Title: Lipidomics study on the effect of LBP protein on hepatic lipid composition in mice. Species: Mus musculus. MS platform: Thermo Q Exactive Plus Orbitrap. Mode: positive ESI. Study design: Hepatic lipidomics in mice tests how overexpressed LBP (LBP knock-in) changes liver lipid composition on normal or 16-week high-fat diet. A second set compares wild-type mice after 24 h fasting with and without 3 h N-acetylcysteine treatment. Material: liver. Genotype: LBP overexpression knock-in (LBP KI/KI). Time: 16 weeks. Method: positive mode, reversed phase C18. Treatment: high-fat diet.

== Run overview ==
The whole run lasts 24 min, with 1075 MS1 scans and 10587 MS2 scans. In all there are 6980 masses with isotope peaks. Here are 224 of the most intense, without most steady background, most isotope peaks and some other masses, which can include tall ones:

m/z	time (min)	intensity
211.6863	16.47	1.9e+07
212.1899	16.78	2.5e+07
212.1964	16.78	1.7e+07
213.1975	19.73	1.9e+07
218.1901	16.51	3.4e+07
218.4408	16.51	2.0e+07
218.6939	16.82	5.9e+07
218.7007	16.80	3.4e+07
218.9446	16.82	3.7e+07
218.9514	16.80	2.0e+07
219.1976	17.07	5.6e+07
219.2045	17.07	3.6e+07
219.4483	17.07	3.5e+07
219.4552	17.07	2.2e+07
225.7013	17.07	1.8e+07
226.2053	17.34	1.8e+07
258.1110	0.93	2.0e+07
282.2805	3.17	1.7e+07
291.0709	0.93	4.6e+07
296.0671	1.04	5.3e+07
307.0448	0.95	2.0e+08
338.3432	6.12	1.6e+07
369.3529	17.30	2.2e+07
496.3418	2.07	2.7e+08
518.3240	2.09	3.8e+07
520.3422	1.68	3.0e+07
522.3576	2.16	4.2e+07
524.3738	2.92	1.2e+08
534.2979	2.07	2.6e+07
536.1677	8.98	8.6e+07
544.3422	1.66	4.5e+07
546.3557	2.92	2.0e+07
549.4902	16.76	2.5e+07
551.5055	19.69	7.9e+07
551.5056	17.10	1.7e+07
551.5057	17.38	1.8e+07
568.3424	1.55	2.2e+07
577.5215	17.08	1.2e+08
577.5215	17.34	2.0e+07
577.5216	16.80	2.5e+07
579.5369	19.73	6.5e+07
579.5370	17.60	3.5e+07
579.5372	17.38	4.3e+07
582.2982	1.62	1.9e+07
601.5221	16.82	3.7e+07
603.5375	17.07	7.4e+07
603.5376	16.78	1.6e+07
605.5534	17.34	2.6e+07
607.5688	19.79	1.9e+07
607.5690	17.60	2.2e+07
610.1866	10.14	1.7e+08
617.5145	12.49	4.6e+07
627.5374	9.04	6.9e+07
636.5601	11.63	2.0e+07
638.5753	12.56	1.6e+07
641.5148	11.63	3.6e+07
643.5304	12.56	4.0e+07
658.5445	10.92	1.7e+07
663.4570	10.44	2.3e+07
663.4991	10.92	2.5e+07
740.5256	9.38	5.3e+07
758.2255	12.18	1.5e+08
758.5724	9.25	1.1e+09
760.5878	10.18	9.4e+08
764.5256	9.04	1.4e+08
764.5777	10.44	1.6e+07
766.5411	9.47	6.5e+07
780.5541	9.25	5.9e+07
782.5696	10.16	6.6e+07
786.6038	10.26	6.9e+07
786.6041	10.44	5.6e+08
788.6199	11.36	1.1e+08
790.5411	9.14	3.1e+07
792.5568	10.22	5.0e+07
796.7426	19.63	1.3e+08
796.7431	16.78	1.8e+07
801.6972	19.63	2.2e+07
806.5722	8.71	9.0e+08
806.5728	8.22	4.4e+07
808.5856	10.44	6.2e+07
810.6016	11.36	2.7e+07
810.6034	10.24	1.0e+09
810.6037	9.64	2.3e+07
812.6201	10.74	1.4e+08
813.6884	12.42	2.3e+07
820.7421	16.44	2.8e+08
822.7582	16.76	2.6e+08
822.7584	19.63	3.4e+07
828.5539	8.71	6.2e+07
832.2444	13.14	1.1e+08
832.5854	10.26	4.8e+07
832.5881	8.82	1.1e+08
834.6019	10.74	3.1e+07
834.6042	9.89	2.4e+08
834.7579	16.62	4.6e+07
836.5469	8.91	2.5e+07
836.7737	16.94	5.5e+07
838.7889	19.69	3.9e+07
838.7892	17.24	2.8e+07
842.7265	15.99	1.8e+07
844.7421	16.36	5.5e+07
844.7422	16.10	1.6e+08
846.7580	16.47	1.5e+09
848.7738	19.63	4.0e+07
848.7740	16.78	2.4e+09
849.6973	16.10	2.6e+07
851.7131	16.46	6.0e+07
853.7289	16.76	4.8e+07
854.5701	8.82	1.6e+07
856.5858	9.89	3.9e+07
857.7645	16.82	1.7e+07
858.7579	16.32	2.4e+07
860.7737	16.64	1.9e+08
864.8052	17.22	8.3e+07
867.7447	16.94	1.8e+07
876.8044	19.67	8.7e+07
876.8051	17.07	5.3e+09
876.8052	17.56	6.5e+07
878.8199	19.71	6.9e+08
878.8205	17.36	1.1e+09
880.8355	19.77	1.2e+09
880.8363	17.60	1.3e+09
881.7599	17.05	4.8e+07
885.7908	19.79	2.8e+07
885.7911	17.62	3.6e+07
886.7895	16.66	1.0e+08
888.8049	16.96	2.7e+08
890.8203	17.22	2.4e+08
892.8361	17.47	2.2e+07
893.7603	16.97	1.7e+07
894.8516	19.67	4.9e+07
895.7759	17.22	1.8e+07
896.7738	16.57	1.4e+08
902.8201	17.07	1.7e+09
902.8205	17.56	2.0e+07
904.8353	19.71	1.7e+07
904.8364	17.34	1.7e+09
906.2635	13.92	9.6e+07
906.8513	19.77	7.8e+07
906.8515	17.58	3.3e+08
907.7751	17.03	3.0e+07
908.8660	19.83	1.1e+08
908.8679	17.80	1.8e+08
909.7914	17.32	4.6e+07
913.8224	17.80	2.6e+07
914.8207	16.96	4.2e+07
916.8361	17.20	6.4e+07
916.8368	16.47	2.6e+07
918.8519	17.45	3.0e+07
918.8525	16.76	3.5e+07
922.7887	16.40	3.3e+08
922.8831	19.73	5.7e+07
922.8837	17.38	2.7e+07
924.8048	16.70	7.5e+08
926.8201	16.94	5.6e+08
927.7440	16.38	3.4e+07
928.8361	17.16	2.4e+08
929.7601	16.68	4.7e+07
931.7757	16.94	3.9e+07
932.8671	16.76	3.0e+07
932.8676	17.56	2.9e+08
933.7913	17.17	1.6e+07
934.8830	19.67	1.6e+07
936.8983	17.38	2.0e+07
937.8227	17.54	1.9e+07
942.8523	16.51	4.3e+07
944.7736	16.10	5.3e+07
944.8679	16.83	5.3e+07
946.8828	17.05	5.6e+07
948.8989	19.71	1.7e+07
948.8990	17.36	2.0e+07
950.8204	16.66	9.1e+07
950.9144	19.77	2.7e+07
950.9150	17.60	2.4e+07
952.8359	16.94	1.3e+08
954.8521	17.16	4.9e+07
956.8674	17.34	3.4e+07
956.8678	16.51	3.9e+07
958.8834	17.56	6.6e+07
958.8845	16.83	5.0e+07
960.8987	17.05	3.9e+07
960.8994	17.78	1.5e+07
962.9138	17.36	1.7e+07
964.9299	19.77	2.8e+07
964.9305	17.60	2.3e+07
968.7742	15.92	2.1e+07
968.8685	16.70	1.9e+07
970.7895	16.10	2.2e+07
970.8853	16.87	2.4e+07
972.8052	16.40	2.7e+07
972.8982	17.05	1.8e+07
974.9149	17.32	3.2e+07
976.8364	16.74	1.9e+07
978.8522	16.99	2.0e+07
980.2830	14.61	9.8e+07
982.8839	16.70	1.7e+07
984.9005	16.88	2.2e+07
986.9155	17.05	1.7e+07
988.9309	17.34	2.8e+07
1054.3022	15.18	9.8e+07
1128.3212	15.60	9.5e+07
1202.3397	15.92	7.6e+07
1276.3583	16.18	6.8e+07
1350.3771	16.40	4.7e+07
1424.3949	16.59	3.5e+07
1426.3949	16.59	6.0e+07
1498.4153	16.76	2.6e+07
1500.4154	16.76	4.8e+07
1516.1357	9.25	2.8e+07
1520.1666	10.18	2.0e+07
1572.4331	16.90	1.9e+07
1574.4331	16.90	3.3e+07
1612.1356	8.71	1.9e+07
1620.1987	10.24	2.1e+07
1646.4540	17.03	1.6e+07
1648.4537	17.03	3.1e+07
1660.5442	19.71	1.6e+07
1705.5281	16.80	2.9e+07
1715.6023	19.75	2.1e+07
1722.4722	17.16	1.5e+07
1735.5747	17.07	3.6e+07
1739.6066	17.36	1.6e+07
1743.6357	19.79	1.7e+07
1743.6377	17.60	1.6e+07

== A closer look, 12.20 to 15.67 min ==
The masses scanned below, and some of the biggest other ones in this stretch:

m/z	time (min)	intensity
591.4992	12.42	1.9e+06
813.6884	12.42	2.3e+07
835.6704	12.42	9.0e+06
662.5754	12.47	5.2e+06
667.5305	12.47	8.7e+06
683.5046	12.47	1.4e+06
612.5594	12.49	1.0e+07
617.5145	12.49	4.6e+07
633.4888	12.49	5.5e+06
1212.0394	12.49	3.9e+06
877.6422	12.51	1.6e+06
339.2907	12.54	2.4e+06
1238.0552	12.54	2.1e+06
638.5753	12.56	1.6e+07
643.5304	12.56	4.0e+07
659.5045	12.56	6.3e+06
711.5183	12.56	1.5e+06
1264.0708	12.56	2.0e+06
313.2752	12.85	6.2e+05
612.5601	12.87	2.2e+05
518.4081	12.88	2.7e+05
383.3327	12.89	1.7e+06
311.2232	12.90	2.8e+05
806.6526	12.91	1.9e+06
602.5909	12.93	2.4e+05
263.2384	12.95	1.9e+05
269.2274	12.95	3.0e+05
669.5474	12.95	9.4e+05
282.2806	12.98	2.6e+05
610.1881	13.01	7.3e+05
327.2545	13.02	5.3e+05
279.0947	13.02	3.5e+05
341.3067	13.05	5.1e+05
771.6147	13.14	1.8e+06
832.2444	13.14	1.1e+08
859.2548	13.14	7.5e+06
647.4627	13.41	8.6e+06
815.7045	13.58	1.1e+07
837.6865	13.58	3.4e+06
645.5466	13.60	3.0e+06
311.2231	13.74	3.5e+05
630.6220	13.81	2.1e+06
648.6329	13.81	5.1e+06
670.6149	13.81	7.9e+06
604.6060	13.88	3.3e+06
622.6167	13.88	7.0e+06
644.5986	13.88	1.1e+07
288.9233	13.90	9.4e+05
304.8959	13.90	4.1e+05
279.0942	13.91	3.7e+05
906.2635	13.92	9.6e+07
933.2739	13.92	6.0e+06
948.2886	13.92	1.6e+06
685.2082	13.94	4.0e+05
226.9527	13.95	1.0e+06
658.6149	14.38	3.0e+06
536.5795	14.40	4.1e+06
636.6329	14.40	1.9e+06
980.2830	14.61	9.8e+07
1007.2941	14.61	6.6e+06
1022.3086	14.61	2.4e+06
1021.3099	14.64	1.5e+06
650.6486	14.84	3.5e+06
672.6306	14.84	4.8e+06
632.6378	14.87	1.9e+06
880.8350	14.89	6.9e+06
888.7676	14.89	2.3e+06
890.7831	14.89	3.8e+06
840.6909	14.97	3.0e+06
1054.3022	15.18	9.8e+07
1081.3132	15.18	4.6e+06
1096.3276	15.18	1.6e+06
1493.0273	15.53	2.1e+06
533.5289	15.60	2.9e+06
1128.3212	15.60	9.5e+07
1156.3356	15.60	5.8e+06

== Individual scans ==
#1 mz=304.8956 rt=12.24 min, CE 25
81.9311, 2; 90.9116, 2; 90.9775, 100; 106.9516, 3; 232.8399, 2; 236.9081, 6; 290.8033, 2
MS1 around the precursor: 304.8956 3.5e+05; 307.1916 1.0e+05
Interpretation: Reads as inorganic or metal-containing ion. A better scan would help confirm this.

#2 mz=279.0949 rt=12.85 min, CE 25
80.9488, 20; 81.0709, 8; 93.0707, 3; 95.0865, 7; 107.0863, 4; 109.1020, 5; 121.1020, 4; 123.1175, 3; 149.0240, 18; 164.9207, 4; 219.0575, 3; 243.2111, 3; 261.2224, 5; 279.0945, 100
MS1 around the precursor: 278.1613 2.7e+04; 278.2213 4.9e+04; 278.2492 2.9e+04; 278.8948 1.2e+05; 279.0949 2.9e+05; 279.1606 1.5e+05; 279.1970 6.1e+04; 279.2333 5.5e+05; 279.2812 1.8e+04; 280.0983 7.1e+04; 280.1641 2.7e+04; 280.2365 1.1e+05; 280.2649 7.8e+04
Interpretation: Tentative composition C18H16OP+. A better scan would help confirm this. The spectrum may be mixed.

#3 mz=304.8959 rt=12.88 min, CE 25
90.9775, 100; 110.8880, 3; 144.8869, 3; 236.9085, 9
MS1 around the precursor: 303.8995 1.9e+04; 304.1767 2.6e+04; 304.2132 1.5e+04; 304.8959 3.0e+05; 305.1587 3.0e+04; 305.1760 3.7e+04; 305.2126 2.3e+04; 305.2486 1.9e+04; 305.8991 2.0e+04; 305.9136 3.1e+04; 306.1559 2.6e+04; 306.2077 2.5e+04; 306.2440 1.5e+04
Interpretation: Reads as inorganic or metal-containing ion. A better scan would help confirm this.

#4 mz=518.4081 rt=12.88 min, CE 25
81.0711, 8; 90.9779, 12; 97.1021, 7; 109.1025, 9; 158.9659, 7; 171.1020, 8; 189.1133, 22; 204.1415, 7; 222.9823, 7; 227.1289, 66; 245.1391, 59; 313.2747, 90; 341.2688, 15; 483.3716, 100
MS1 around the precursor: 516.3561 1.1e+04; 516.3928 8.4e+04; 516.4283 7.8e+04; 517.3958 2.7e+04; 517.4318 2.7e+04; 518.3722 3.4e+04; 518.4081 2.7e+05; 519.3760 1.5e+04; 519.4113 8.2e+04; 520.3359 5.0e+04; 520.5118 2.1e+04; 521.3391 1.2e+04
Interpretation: Tentative composition C28H56NO7+.
Peaks: 81.0711: C6H9+; 97.1021: C7H13+; 109.1025: C8H13+; 189.1133: C9H17O4+; 227.1289: C12H19O4+; 483.3716: C28H51O6+ loss of H2O + NH3

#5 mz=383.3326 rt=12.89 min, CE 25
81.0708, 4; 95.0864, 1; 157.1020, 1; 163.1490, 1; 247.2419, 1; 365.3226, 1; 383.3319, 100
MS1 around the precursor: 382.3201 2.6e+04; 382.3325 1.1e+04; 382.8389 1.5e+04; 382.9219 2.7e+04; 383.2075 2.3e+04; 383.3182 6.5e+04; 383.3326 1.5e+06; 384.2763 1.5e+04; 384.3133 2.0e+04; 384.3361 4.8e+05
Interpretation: Tentatively 3,5-cholestadien-7-one, CC(C)CCCC(C)C1CCC2C3C(=O)C=C4C=CCCC4(C)C3CCC12C (C27H42O, [M+H]+). Likely class: Steroids and steroid derivatives.
Peaks: 81.0708: C6H9+; 95.0864: C7H11+; 157.1020: C12H13+; 163.1490: C12H19+; 365.3226: C27H41+ loss of H2O; 383.3319: C27H43O+ (precursor)
Candidates, with the chance of each: 3,5-cholestadien-7-one, CC(C)CCCC(C)C1CCC2C3C(=O)C=C4C=CCCC4(C)C3CCC12C as [M+H]+ 51%; CC(C)CCCC(C)C1CCC2C3=CC=C4CC(=O)CCC4(C)C3CCC21C as [M+H]+ 13%; 7-Oxocholesterol, CC(C)CCCC(C)C1CCC2C3C(=O)C=C4CC(O)CCC4(C)C3CCC12C as [M+H-H2O]+ 4%; CC(C)CCCC(C)C1CCC2C3C(C=O)=C4C=CCCC4(C)C3CCC12C as [M+H]+ 4%; none of these 28%

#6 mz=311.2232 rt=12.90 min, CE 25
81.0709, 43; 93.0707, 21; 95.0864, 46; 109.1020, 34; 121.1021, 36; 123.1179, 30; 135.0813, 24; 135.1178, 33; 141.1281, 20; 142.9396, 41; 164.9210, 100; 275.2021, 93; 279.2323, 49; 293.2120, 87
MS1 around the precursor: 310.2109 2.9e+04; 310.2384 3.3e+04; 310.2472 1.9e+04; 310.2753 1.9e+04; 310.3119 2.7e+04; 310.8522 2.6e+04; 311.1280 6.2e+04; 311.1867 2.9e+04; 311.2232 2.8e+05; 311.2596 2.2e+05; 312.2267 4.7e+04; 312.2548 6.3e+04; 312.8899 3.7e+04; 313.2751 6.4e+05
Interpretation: Ion formula C18H31O4+; adduct and structure open. The spectrum may be mixed.
Peaks: 81.0709: C6H9+; 93.0707: C7H9+; 95.0864: C7H11+; 109.1020: C8H13+; 121.1021: C9H13+ loss of C9H18O4; 123.1179: C9H15+ loss of C9H16O4; 135.0813: C9H11O+ loss of C9H20O3; 135.1178: C10H15+ loss of C8H16O4; 141.1281: C9H17O+ loss of C9H14O3; 275.2021: C18H27O2+ loss of 2 H2O

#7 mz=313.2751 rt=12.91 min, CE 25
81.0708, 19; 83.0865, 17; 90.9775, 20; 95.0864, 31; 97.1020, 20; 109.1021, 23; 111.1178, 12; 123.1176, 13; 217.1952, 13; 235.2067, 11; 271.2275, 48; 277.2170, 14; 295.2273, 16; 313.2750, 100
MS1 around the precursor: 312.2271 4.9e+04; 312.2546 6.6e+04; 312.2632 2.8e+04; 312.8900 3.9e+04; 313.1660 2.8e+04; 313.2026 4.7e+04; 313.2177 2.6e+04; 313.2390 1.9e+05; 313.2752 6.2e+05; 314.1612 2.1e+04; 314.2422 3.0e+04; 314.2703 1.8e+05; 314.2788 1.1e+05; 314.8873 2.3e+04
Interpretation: Ion formula C19H37O3+; adduct and structure open. Possibly formed in the source.
Peaks: 81.0708: C6H9+; 83.0865: C6H11+; 95.0864: C7H11+; 97.1020: C7H13+; 109.1021: C8H13+; 111.1178: C8H15+; 123.1176: C9H15+ loss of C10H22O3; 235.2067: C16H27O+; 313.2750: C19H37O3+ (precursor)

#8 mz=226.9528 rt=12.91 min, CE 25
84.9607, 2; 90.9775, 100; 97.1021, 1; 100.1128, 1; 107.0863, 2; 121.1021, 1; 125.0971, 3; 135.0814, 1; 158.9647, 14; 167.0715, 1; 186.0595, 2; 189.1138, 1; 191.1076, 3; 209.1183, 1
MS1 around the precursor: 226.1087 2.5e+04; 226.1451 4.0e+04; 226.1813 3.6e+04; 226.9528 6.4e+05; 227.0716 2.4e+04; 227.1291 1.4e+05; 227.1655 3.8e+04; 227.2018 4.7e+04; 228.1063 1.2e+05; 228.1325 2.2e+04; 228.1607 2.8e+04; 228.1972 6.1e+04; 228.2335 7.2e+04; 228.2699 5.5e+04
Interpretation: Reads as salt cluster ion.

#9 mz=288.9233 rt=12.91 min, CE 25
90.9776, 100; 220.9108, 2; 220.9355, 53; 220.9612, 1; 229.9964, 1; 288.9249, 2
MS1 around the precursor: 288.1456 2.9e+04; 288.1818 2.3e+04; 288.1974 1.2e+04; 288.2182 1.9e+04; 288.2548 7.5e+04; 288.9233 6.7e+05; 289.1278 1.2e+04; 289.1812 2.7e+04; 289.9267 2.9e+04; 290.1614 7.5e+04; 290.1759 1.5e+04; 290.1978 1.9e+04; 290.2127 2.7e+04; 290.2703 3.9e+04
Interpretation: Reads as inorganic or metal-containing ion.

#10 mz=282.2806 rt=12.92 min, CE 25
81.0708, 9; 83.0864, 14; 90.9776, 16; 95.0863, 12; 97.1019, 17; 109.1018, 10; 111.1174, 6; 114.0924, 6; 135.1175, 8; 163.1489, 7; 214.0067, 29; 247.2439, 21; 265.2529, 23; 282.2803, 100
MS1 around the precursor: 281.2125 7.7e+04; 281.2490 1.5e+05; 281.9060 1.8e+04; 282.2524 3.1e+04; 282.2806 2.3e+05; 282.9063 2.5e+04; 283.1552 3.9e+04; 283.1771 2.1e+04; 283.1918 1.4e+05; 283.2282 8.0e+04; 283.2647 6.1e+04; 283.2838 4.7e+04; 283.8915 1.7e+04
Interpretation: Ion formula C18H36NO+; adduct and structure open. Likely class: Fatty Acyls.
Peaks: 81.0708: C6H9+; 83.0864: C6H11+ loss of C12H25NO; 95.0863: C7H11+ loss of C11H25NO; 97.1019: C7H13+ loss of C11H23NO; 109.1018: C8H13+ loss of C10H23NO; 111.1174: C8H15+ loss of C10H21NO; 114.0924: C6H12NO+ loss of C12H24; 135.1175: C10H15+; 247.2439: C18H31+ loss of H2O + NH3; 282.2803: C18H36NO+ (precursor)

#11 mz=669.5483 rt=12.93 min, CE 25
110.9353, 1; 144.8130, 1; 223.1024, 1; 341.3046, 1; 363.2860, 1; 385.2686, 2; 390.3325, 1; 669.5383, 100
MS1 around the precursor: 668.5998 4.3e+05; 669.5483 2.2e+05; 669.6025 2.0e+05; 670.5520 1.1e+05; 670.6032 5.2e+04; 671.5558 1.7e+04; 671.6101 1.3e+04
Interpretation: Tentative composition C43H73O5+. A better scan would help confirm this.

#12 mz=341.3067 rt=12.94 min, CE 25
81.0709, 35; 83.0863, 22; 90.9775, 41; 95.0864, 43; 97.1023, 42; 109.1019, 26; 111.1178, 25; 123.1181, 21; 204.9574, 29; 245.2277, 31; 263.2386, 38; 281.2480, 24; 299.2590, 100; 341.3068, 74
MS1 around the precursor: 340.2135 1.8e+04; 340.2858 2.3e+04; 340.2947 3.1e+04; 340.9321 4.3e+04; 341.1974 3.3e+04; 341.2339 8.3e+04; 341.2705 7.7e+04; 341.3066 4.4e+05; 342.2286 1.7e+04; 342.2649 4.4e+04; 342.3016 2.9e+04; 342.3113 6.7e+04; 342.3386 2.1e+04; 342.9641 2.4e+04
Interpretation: Likely formula C21H40O3 ([M+H]+, ion C21H41O3+).
Peaks: 81.0709: C6H9+; 83.0863: C6H11+; 95.0864: C7H11+; 97.1023: C7H13+; 109.1019: C8H13+; 111.1178: C8H15+; 123.1181: C9H15+; 245.2277: C18H29+; 263.2386: C18H31O+; 341.3068: C21H41O3+ (precursor)

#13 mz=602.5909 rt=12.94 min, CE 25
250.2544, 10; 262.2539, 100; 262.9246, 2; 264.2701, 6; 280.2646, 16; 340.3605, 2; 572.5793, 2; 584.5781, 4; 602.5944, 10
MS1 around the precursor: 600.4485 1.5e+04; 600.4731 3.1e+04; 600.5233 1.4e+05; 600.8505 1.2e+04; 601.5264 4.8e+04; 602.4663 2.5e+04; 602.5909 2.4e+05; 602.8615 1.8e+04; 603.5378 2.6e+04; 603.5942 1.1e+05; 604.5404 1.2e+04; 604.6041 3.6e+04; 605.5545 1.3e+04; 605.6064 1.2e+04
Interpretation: Ion formula C40H76NO2+; adduct and structure open.

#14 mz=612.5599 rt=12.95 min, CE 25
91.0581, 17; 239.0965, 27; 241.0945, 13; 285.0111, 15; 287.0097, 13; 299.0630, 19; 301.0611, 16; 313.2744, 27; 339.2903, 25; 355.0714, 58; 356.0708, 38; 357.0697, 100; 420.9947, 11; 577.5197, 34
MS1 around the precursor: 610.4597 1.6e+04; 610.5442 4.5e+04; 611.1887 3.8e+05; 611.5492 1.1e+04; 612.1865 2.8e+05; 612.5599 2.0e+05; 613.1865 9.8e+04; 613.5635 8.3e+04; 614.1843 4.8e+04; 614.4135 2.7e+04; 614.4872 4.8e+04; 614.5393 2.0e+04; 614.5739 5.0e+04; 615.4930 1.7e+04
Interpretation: Tentative composition C37H74NO5+. A better scan would help confirm this. Some main peaks are unassigned, so the spectrum may be mixed. The spectrum may be mixed.

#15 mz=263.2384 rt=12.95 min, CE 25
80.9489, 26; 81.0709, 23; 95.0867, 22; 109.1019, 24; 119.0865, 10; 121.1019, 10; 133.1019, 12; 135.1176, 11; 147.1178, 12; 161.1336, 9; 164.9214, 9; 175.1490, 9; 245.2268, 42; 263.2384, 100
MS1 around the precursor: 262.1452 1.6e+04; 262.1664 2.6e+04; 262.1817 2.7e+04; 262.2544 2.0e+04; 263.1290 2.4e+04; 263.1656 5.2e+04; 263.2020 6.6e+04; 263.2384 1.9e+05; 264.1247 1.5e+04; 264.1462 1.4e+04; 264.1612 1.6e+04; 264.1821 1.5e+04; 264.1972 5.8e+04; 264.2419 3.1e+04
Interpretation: Ion formula C18H31O+; adduct and structure open. Likely class: Fatty Acyls.
Peaks: 81.0709: C6H9+ loss of C12H22O; 95.0867: C7H11+ loss of C11H20O; 109.1019: C8H13+ loss of C10H18O; 119.0865: C9H11+ loss of C9H20O; 121.1019: C9H13+ loss of C9H18O; 133.1019: C10H13+ loss of C8H18O; 135.1176: C10H15+ loss of C8H16O; 147.1178: C11H15+ loss of C7H16O; 161.1336: C12H17+ loss of C6H14O; 175.1490: C13H19+ loss of C5H12O; 263.2384: C18H31O+ (precursor)

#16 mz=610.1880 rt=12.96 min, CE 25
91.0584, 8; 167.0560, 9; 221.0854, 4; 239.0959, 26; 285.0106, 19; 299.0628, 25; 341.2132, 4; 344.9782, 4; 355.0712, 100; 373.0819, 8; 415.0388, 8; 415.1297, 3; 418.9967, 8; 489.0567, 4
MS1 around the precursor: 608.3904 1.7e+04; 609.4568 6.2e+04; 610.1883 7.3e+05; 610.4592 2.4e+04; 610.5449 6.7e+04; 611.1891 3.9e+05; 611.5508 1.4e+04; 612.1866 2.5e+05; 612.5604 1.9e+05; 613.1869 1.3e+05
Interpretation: Reads as siloxane background ion.

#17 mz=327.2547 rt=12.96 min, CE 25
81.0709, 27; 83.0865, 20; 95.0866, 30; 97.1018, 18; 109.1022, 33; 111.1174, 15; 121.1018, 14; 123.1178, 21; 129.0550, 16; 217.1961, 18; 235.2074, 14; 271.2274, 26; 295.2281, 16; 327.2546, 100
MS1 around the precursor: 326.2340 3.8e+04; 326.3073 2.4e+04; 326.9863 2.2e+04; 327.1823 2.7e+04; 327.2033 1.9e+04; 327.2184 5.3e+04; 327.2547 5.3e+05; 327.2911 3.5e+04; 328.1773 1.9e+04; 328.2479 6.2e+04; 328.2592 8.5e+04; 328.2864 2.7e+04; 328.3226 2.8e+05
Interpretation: Ion formula C19H35O4+; adduct and structure open. A better scan would help confirm this.
Peaks: 81.0709: C6H9+; 83.0865: C6H11+; 95.0866: C7H11+; 97.1018: C7H13+; 109.1022: C8H13+; 111.1174: C8H15+; 121.1018: C9H13+; 123.1178: C9H15+; 129.0550: C6H9O3+ loss of C13H26O; 217.1961: C16H25+; 235.2074: C16H27O+ loss of C3H8O3; 295.2281: C18H31O3+ loss of CH4O; 327.2546: C19H35O4+ (precursor)

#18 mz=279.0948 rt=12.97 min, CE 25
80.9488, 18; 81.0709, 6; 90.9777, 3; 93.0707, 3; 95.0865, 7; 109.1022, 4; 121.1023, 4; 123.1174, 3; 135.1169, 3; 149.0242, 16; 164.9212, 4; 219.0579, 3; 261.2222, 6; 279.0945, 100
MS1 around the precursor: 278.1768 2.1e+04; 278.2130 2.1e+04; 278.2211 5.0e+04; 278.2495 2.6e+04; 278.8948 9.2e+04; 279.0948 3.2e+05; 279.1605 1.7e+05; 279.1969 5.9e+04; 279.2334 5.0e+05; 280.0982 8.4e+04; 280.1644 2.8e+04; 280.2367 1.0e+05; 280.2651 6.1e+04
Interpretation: Tentative composition C18H16OP+. A better scan would help confirm this. The spectrum may be mixed.

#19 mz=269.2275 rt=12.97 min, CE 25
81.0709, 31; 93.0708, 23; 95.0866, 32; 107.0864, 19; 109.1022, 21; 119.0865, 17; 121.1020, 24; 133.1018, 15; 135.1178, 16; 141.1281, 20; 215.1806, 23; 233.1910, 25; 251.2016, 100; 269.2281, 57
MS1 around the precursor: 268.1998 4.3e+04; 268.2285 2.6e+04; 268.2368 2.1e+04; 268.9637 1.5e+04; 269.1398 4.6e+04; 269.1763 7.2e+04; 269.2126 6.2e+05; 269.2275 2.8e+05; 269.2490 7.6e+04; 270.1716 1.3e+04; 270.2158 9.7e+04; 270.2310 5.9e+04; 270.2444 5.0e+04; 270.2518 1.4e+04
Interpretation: Ion formula C20H29+; adduct and structure open. Possibly formed in the source. The spectrum may be mixed.
Peaks: 81.0709: C6H9+ loss of C14H20; 93.0708: C7H9+ loss of C13H20; 95.0866: C7H11+ loss of C13H18; 107.0864: C8H11+ loss of C12H18; 109.1022: C8H13+ loss of C12H16; 119.0865: C9H11+ loss of C11H18; 121.1020: C9H13+ loss of C11H16; 133.1018: C10H13+ loss of C10H16; 135.1178: C10H15+ loss of C10H14; 215.1806: C16H23+ loss of C4H6; 269.2281: C20H29+ (precursor)

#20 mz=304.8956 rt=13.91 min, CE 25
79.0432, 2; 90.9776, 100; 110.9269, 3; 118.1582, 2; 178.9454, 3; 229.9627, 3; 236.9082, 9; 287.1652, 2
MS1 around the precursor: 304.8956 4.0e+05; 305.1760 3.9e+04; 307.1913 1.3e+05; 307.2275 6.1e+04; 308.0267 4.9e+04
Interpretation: Reads as inorganic or metal-containing ion. A better scan would help confirm this.

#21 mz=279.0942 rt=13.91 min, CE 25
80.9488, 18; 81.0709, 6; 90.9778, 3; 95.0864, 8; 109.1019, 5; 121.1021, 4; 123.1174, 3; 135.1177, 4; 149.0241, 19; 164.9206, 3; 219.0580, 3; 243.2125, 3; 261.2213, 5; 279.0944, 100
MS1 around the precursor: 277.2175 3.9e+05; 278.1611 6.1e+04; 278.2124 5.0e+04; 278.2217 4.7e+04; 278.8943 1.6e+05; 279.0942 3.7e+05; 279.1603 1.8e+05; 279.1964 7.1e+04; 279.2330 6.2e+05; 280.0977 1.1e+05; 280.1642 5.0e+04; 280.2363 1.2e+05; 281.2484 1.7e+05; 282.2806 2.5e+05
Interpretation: Tentative composition C18H16OP+. A better scan would help confirm this. The spectrum may be mixed.

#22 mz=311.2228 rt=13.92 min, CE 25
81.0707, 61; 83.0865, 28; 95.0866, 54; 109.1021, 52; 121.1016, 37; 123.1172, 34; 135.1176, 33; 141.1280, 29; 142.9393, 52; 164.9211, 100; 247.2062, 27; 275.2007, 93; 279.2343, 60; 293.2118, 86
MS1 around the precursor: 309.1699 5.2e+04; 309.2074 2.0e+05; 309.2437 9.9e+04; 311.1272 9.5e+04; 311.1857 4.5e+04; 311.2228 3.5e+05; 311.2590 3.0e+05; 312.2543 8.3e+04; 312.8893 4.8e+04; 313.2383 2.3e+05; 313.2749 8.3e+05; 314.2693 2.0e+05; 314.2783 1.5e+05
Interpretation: Ion formula C18H31O4+; adduct and structure open. The spectrum may be mixed.
Peaks: 81.0707: C6H9+; 83.0865: C6H11+; 95.0866: C7H11+; 109.1021: C8H13+; 121.1016: C9H13+ loss of C9H18O4; 123.1172: C9H15+ loss of C9H16O4; 135.1176: C10H15+ loss of C8H16O4; 141.1280: C9H17O+ loss of C9H14O3

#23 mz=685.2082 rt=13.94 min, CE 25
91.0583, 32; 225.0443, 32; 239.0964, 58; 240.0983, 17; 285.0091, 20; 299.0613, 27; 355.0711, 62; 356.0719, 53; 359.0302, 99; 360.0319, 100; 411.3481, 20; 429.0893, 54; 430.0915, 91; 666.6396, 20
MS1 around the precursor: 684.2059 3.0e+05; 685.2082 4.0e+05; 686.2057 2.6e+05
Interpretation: Reads as siloxane background ion.

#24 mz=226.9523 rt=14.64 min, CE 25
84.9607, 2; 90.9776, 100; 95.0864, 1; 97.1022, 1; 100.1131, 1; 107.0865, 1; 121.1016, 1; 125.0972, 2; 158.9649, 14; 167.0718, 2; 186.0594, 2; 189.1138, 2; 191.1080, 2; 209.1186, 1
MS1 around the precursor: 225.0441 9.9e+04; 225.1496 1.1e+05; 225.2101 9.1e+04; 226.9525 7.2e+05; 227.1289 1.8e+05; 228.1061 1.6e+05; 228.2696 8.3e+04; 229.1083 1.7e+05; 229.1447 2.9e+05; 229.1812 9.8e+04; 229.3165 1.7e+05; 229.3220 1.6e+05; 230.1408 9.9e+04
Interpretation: Reads as salt cluster ion.

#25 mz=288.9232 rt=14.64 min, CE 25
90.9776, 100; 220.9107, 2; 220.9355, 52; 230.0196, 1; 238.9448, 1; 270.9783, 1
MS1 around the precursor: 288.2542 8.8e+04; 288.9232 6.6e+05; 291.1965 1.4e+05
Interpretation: Reads as inorganic or metal-containing ion.

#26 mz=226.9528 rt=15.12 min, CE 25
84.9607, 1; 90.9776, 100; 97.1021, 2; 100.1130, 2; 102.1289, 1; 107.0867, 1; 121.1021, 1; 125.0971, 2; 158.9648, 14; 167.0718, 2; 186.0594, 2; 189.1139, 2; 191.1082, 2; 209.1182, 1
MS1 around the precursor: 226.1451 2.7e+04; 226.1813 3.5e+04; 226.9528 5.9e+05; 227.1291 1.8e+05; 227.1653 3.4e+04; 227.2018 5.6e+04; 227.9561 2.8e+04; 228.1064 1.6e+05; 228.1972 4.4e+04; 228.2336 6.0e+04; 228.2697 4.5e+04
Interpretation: Reads as salt cluster ion.

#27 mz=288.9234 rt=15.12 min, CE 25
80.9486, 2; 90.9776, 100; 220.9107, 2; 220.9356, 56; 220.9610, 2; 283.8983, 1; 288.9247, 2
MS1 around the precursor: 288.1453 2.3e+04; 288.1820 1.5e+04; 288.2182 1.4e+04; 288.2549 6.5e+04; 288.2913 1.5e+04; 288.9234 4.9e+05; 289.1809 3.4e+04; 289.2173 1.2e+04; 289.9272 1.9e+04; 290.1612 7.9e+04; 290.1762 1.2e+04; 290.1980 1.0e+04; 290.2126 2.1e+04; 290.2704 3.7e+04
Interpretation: Reads as inorganic or metal-containing ion.

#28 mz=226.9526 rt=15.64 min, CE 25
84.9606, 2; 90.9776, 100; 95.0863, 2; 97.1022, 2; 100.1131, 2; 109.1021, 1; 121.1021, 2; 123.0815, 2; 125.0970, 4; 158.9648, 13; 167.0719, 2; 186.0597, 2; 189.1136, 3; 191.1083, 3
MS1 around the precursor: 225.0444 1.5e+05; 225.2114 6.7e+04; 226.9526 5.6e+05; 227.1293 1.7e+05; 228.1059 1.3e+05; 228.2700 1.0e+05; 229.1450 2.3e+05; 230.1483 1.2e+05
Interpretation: Reads as salt cluster ion.

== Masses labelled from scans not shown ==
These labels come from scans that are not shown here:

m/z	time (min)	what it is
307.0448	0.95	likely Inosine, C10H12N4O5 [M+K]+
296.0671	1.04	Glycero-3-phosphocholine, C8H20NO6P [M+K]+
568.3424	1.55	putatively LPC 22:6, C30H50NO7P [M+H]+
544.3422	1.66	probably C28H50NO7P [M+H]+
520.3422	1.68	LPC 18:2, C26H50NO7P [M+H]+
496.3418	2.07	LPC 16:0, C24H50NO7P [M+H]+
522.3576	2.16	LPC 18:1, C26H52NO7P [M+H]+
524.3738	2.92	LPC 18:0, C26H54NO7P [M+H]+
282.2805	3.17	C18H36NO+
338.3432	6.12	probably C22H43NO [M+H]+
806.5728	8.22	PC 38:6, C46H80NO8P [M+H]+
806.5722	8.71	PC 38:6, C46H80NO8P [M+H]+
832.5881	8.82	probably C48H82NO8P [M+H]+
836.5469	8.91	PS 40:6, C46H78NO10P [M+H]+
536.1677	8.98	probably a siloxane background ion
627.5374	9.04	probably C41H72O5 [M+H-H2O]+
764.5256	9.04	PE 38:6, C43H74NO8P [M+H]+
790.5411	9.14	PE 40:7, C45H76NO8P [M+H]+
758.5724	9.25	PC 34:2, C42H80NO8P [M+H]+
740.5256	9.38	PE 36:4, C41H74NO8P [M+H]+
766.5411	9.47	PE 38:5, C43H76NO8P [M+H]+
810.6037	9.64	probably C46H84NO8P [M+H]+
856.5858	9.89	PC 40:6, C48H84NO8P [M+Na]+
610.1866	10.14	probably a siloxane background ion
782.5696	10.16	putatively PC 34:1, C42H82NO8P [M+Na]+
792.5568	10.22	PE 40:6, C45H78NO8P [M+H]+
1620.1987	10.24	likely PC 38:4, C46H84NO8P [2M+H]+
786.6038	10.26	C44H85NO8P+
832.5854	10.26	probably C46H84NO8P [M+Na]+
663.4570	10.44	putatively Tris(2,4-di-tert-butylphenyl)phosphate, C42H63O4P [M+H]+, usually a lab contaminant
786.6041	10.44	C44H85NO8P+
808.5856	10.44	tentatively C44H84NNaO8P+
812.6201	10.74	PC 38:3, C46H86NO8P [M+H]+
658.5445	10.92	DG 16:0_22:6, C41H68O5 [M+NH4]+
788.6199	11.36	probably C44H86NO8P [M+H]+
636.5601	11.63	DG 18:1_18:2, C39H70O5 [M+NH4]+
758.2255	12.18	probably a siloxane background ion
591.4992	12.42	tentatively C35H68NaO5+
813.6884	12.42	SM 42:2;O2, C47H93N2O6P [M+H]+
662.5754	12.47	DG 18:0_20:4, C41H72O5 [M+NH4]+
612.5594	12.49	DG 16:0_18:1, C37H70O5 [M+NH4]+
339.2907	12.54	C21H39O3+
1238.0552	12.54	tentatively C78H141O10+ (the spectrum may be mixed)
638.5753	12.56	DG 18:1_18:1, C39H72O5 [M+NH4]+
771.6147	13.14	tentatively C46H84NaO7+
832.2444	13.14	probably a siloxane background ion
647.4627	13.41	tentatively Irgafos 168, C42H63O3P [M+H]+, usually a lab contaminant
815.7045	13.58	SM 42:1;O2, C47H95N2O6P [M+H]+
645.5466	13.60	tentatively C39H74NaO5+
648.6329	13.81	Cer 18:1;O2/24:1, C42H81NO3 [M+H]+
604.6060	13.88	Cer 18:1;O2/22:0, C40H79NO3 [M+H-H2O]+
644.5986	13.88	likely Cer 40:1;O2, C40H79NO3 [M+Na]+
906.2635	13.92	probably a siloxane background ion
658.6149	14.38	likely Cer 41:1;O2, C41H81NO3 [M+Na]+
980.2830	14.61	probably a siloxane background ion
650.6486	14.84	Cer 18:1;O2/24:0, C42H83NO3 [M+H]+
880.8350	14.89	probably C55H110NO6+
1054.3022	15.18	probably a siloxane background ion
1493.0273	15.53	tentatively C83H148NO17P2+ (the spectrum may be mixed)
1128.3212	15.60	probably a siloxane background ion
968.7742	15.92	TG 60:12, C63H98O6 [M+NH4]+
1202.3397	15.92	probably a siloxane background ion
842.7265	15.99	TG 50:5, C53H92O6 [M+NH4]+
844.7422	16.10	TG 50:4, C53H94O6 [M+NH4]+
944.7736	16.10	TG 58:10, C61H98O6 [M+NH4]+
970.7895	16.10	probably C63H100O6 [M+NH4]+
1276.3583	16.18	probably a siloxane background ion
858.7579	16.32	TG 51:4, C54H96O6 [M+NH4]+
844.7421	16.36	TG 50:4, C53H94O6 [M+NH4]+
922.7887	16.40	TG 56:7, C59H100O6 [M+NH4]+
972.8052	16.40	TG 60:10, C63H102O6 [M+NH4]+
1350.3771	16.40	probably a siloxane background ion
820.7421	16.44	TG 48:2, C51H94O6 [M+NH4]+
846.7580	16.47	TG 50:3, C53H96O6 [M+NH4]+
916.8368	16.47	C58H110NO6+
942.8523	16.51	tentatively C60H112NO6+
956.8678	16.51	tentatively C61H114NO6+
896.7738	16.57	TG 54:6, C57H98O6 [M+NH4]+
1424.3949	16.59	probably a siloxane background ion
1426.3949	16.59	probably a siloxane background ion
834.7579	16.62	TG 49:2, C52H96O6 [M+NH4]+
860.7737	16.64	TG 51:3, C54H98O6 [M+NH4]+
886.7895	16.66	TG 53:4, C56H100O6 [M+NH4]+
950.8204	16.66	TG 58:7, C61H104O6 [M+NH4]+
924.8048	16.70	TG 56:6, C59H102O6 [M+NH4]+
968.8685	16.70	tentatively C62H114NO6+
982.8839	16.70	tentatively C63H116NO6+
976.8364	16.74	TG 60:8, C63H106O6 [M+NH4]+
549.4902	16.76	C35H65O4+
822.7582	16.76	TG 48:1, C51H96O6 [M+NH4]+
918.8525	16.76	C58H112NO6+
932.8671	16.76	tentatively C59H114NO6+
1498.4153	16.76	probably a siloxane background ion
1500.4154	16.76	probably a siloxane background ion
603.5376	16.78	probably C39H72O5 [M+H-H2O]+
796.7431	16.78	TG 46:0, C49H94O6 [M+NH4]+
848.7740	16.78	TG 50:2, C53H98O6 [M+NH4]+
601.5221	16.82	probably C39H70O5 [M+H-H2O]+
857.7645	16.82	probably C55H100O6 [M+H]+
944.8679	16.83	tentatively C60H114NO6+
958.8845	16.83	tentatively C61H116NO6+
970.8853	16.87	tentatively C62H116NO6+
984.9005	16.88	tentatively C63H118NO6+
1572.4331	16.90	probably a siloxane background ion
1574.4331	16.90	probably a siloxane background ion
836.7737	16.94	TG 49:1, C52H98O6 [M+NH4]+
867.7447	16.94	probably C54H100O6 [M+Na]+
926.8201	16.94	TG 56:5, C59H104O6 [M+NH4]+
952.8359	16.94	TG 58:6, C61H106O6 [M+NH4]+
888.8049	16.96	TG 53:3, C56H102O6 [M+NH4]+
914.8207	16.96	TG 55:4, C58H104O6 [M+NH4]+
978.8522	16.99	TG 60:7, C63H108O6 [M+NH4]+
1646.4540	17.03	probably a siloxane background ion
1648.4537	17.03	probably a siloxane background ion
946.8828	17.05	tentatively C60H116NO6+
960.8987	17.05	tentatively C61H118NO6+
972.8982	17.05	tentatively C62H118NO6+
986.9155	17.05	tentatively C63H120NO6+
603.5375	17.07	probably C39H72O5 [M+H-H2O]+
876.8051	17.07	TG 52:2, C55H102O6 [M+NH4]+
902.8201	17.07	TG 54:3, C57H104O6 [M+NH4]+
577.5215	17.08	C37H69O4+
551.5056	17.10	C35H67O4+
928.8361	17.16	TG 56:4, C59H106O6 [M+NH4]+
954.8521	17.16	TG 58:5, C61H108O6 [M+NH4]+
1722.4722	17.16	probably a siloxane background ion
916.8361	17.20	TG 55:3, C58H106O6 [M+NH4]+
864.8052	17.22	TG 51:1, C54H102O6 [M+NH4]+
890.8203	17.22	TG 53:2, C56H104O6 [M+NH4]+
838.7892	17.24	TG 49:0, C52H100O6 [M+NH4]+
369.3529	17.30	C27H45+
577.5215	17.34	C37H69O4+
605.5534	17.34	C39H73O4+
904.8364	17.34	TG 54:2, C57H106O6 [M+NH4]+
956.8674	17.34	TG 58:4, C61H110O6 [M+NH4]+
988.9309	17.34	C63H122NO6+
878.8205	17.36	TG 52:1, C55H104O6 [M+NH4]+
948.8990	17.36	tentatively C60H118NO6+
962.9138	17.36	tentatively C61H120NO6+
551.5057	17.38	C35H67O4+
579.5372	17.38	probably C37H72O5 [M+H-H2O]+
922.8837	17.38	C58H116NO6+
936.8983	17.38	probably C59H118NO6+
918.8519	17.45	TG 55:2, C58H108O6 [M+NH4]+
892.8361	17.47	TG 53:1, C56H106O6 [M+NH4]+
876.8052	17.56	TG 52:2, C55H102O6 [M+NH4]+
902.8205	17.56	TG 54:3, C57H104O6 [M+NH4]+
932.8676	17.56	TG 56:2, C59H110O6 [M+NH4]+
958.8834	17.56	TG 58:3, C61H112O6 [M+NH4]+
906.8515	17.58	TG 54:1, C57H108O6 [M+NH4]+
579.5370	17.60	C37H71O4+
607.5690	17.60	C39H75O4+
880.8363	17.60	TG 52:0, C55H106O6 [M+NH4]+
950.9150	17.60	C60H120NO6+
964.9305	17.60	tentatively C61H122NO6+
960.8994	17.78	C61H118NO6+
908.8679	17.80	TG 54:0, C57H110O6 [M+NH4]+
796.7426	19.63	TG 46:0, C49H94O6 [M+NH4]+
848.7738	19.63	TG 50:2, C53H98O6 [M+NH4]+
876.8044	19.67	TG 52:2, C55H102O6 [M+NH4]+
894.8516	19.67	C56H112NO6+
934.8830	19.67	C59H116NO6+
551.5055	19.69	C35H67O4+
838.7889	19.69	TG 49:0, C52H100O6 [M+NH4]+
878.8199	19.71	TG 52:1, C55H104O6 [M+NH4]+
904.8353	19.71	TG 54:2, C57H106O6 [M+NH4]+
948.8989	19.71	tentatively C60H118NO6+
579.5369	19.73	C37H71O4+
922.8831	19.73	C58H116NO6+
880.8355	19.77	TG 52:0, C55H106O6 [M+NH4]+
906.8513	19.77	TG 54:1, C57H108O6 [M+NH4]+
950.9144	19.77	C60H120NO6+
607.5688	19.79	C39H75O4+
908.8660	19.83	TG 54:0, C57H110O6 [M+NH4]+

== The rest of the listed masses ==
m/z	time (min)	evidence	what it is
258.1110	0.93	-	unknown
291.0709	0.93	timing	probably [M+Na]+ of the molecule that gives 307.0448 (likely Inosine)
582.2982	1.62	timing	probably [M+K]+ of the molecule that gives 544.3422 (C28H50NO7P)
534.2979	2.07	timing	probably [M+K]+ of the molecule that gives 496.3418 (LPC 16:0)
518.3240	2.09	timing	probably [M+Na]+ of the molecule that gives 496.3418 (LPC 16:0)
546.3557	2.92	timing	probably [M+Na]+ of the molecule that gives 524.3738 (LPC 18:0)
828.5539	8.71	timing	probably [M+Na]+ of the molecule that gives 806.5722 (PC 38:6)
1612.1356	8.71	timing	probably [2M+H]+ of the molecule that gives 806.5722 (PC 38:6)
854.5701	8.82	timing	probably [M+Na]+ of the molecule that gives 832.5881 (C48H82NO8P)
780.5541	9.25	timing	probably [M+Na]+ of the molecule that gives 758.5724 (PC 34:2)
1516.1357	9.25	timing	probably [2M+H]+ of the molecule that gives 758.5724 (PC 34:2)
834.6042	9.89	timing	probably [M+H]+ of the molecule that gives 856.5858 (PC 40:6)
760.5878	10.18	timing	probably [M+H]+ of the molecule that gives 782.5696 (putatively PC 34:1)
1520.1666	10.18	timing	probably [2M+H]+ of the molecule that gives 782.5696 (putatively PC 34:1)
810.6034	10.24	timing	probably [M+H]+ of the molecule that gives 1620.1987 (likely PC 38:4)
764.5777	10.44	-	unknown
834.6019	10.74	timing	probably [M+Na]+ of the molecule that gives 812.6201 (PC 38:3)
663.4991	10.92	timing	probably [M+Na]+ of the molecule that gives 658.5445 (DG 16:0_22:6)
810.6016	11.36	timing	probably [M+Na]+ of the molecule that gives 788.6199 (C44H86NO8P)
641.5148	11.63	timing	probably [M+Na]+ of the molecule that gives 636.5601 (DG 18:1_18:2)
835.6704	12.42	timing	probably [M+Na]+ of the molecule that gives 813.6884 (SM 42:2;O2)
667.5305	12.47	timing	probably [M+Na]+ of the molecule that gives 662.5754 (DG 18:0_20:4)
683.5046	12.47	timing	probably [M+K]+ of the molecule that gives 662.5754 (DG 18:0_20:4)
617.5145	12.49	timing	probably [M+Na]+ of the molecule that gives 612.5594 (DG 16:0_18:1)
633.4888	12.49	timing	probably [M+K]+ of the molecule that gives 612.5594 (DG 16:0_18:1)
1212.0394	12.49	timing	probably [2M+Na]+ of the molecule that gives 612.5594 (DG 16:0_18:1)
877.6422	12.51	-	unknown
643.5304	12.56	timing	probably [M+Na]+ of the molecule that gives 638.5753 (DG 18:1_18:1)
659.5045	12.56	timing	probably [M+K]+ of the molecule that gives 638.5753 (DG 18:1_18:1)
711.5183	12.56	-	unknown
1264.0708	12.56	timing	probably [2M+Na]+ of the molecule that gives 638.5753 (DG 18:1_18:1)
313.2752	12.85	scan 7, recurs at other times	C19H37O3+ (perhaps background, or a peak's tail)
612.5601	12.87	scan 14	tentatively C37H74NO5+ (the spectrum may be mixed)
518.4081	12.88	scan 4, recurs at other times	tentatively C28H56NO7+ (perhaps background, or a peak's tail)
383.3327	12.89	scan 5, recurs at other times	tentatively 3,5-cholestadien-7-one, C27H42O [M+H]+ (perhaps background, or a peak's tail)
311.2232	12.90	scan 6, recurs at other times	C18H31O4+ (the spectrum may be mixed) (perhaps background, or a peak's tail)
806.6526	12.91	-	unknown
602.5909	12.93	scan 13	probably C40H76NO2+
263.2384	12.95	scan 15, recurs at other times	C18H31O+ (perhaps background, or a peak's tail)
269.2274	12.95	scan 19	probably C20H29+ (the spectrum may be mixed)
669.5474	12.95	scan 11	tentatively C43H73O5+
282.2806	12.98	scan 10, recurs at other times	C18H36NO+ (perhaps background, or a peak's tail)
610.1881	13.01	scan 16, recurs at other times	probably a siloxane background ion (perhaps background, or a peak's tail)
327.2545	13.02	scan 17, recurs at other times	probably C19H35O4+ (perhaps background, or a peak's tail)
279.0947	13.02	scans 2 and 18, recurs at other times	tentatively C18H16OP+ (the spectrum may be mixed) (perhaps background, or a peak's tail)
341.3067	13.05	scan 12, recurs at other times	probably C21H40O3 [M+H]+ (perhaps background, or a peak's tail)
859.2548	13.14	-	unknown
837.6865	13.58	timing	probably [M+Na]+ of the molecule that gives 815.7045 (SM 42:1;O2)
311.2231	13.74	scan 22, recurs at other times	C18H31O4+ (the spectrum may be mixed) (perhaps background, or a peak's tail)
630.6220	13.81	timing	probably [M+H-H2O]+ of the molecule that gives 648.6329 (Cer 18:1;O2/24:1)
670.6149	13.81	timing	probably [M+Na]+ of the molecule that gives 648.6329 (Cer 18:1;O2/24:1)
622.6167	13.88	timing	probably [M+H]+ of the molecule that gives 644.5986 (likely Cer 40:1;O2)
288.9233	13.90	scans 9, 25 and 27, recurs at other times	probably an inorganic or metal-containing ion (perhaps background, or a peak's tail)
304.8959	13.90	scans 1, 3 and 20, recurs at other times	probably an inorganic or metal-containing ion (perhaps background, or a peak's tail)
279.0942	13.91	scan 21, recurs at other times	tentatively C18H16OP+ (the spectrum may be mixed) (perhaps background, or a peak's tail)
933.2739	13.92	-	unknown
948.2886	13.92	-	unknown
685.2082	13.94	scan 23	probably a siloxane background ion
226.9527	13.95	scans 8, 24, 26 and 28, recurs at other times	probably a salt cluster ion (perhaps background, or a peak's tail)
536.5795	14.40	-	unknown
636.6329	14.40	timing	probably [M+H]+ of the molecule that gives 658.6149 (likely Cer 41:1;O2)
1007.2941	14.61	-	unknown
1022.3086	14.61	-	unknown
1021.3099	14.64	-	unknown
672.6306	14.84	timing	probably [M+Na]+ of the molecule that gives 650.6486 (Cer 18:1;O2/24:0)
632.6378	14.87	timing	probably [M+H-H2O]+ of the molecule that gives 650.6486 (Cer 18:1;O2/24:0)
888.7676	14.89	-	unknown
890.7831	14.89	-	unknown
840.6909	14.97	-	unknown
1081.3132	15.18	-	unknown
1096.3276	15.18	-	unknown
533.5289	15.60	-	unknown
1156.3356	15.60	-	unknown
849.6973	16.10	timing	probably [M+Na]+ of the molecule that gives 844.7422 (TG 50:4)
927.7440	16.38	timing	probably [M+Na]+ of the molecule that gives 922.7887 (TG 56:7)
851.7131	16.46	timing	probably [M+Na]+ of the molecule that gives 846.7580 (TG 50:3)
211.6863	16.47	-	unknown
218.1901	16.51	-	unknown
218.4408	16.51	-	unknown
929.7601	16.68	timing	probably [M+Na]+ of the molecule that gives 924.8048 (TG 56:6)
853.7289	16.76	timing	probably [M+Na]+ of the molecule that gives 848.7740 (TG 50:2)
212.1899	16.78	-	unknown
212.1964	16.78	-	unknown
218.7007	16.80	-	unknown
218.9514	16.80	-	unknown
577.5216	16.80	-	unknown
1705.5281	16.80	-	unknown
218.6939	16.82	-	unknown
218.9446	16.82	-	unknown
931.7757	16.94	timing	probably [M+Na]+ of the molecule that gives 926.8201 (TG 56:5)
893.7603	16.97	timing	probably [M+Na]+ of the molecule that gives 888.8049 (TG 53:3)
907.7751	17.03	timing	probably [M+Na]+ of the molecule that gives 902.8201 (TG 54:3)
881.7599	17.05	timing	probably [M+Na]+ of the molecule that gives 876.8051 (TG 52:2)
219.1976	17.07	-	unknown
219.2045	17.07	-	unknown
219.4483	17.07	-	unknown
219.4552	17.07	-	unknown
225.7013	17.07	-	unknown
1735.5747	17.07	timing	probably [2M+NH4]+ of the molecule that gives 876.8051 (TG 52:2)
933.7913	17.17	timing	probably [M+Na]+ of the molecule that gives 928.8361 (TG 56:4)
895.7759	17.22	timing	probably [M+Na]+ of the molecule that gives 890.8203 (TG 53:2)
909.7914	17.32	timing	probably [M+Na]+ of the molecule that gives 904.8364 (TG 54:2)
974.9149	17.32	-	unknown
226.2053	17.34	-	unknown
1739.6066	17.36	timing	probably [2M+NH4]+ of the molecule that gives 878.8205 (TG 52:1)
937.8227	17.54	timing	probably [M+Na]+ of the molecule that gives 932.8676 (TG 56:2)
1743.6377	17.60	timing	probably [2M+NH4]+ of the molecule that gives 880.8363 (TG 52:0)
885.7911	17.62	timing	probably [M+Na]+ of the molecule that gives 880.8363 (TG 52:0)
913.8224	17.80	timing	probably [M+Na]+ of the molecule that gives 908.8679 (TG 54:0)
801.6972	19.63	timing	probably [M+Na]+ of the molecule that gives 796.7426 (TG 46:0)
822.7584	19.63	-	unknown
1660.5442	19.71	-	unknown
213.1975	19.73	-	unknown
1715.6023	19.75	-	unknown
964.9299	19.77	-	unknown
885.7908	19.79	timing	probably [M+Na]+ of the molecule that gives 880.8355 (TG 52:0)
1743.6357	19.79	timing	probably [2M+NH4]+ of the molecule that gives 880.8355 (TG 52:0)

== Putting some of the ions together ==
- At 0.95 min, 2 masses probably come from one molecule, likely Inosine (C10H12N4O5): 307.0448 [M+K]+ and 291.0709 [M+Na]+.
- At 1.66 min, 2 masses probably come from one molecule, C28H50NO7P: 544.3422 [M+H]+ and 582.2982 [M+K]+.
- At 2.07 min, 3 masses probably come from one molecule, LPC 16:0 (C24H50NO7P): 496.3418 [M+H]+, 518.3240 [M+Na]+ and 534.2979 [M+K]+.
- At 2.92 min, 2 masses probably come from one molecule, LPC 18:0 (C26H54NO7P): 524.3738 [M+H]+ and 546.3557 [M+Na]+.
- At 8.71 min, 3 masses probably come from one molecule, PC 38:6 (C46H80NO8P): 806.5722 [M+H]+, 828.5539 [M+Na]+ and 1612.1356 [2M+H]+.
- At 8.82 min, 2 masses probably come from one molecule, C48H82NO8P: 832.5881 [M+H]+ and 854.5701 [M+Na]+.
- At 9.25 min, 3 masses probably come from one molecule, PC 34:2 (C42H80NO8P): 758.5724 [M+H]+, 780.5541 [M+Na]+ and 1516.1357 [2M+H]+.
- At 9.89 min, 2 masses probably come from one molecule, PC 40:6 (C48H84NO8P): 856.5858 [M+Na]+ and 834.6042 [M+H]+.
- At 10.16 min, 3 masses probably come from one molecule, putatively PC 34:1 (C42H82NO8P): 782.5696 [M+Na]+, 760.5878 [M+H]+ and 1520.1666 [2M+H]+.
- At 10.24 min, 2 masses probably come from one molecule, likely PC 38:4 (C46H84NO8P): 1620.1987 [2M+H]+ and 810.6034 [M+H]+.
- At 10.74 min, 2 masses probably come from one molecule, PC 38:3 (C46H86NO8P): 812.6201 [M+H]+ and 834.6019 [M+Na]+.
- At 10.92 min, 2 masses probably come from one molecule, DG 16:0_22:6 (C41H68O5): 658.5445 [M+NH4]+ and 663.4991 [M+Na]+.
- At 11.36 min, 2 masses probably come from one molecule, C44H86NO8P: 788.6199 [M+H]+ and 810.6016 [M+Na]+.
- At 11.63 min, 2 masses probably come from one molecule, DG 18:1_18:2 (C39H70O5): 636.5601 [M+NH4]+ and 641.5148 [M+Na]+.
- At 12.42 min, 2 masses probably come from one molecule, SM 42:2;O2 (C47H93N2O6P): 813.6884 [M+H]+ and 835.6704 [M+Na]+.
- At 12.47 min, 3 masses probably come from one molecule, DG 18:0_20:4 (C41H72O5): 662.5754 [M+NH4]+, 667.5305 [M+Na]+ and 683.5046 [M+K]+.
- At 12.49 min, 4 masses probably come from one molecule, DG 16:0_18:1 (C37H70O5): 612.5594 [M+NH4]+, 617.5145 [M+Na]+, 633.4888 [M+K]+ and 1212.0394 [2M+Na]+.
- At 12.56 min, 4 masses probably come from one molecule, DG 18:1_18:1 (C39H72O5): 638.5753 [M+NH4]+, 643.5304 [M+Na]+, 659.5045 [M+K]+ and 1264.0708 [2M+Na]+.
- At 13.58 min, 2 masses probably come from one molecule, SM 42:1;O2 (C47H95N2O6P): 815.7045 [M+H]+ and 837.6865 [M+Na]+.
- At 13.81 min, 3 masses probably come from one molecule, Cer 18:1;O2/24:1 (C42H81NO3): 648.6329 [M+H]+, 670.6149 [M+Na]+ and 630.6220 [M+H-H2O]+.
- At 13.88 min, 2 masses probably come from one molecule, likely Cer 40:1;O2 (C40H79NO3): 644.5986 [M+Na]+ and 622.6167 [M+H]+.
- At 14.38 min, 2 masses probably come from one molecule, likely Cer 41:1;O2 (C41H81NO3): 658.6149 [M+Na]+ and 636.6329 [M+H]+.
- At 14.84 min, 3 masses probably come from one molecule, Cer 18:1;O2/24:0 (C42H83NO3): 650.6486 [M+H]+, 672.6306 [M+Na]+ and 632.6378 [M+H-H2O]+.
- At 16.10 min, 2 masses probably come from one molecule, TG 50:4 (C53H94O6): 844.7422 [M+NH4]+ and 849.6973 [M+Na]+.
- At 16.40 min, 2 masses probably come from one molecule, TG 56:7 (C59H100O6): 922.7887 [M+NH4]+ and 927.7440 [M+Na]+.
- At 16.47 min, 2 masses probably come from one molecule, TG 50:3 (C53H96O6): 846.7580 [M+NH4]+ and 851.7131 [M+Na]+.
- At 16.70 min, 2 masses probably come from one molecule, TG 56:6 (C59H102O6): 924.8048 [M+NH4]+ and 929.7601 [M+Na]+.
- At 16.78 min, 2 masses probably come from one molecule, TG 50:2 (C53H98O6): 848.7740 [M+NH4]+ and 853.7289 [M+Na]+.
- At 16.94 min, 2 masses probably come from one molecule, TG 56:5 (C59H104O6): 926.8201 [M+NH4]+ and 931.7757 [M+Na]+.
- At 16.96 min, 2 masses probably come from one molecule, TG 53:3 (C56H102O6): 888.8049 [M+NH4]+ and 893.7603 [M+Na]+.
- At 17.07 min, 3 masses probably come from one molecule, TG 52:2 (C55H102O6): 876.8051 [M+NH4]+, 881.7599 [M+Na]+ and 1735.5747 [2M+NH4]+.
- At 17.07 min, 2 masses probably come from one molecule, TG 54:3 (C57H104O6): 902.8201 [M+NH4]+ and 907.7751 [M+Na]+.
- At 17.16 min, 2 masses probably come from one molecule, TG 56:4 (C59H106O6): 928.8361 [M+NH4]+ and 933.7913 [M+Na]+.
- At 17.22 min, 2 masses probably come from one molecule, TG 53:2 (C56H104O6): 890.8203 [M+NH4]+ and 895.7759 [M+Na]+.
- At 17.34 min, 2 masses probably come from one molecule, TG 54:2 (C57H106O6): 904.8364 [M+NH4]+ and 909.7914 [M+Na]+.
- At 17.36 min, 2 masses probably come from one molecule, TG 52:1 (C55H104O6): 878.8205 [M+NH4]+ and 1739.6066 [2M+NH4]+.
- At 17.56 min, 2 masses probably come from one molecule, TG 56:2 (C59H110O6): 932.8676 [M+NH4]+ and 937.8227 [M+Na]+.
- At 17.60 min, 3 masses probably come from one molecule, TG 52:0 (C55H106O6): 880.8363 [M+NH4]+, 885.7911 [M+Na]+ and 1743.6377 [2M+NH4]+.
- At 17.80 min, 2 masses probably come from one molecule, TG 54:0 (C57H110O6): 908.8679 [M+NH4]+ and 913.8224 [M+Na]+.
- At 19.63 min, 2 masses probably come from one molecule, TG 46:0 (C49H94O6): 796.7426 [M+NH4]+ and 801.6972 [M+Na]+.
- At 19.77 min, 3 masses probably come from one molecule, TG 52:0 (C55H106O6): 880.8355 [M+NH4]+, 885.7908 [M+Na]+ and 1743.6357 [2M+NH4]+.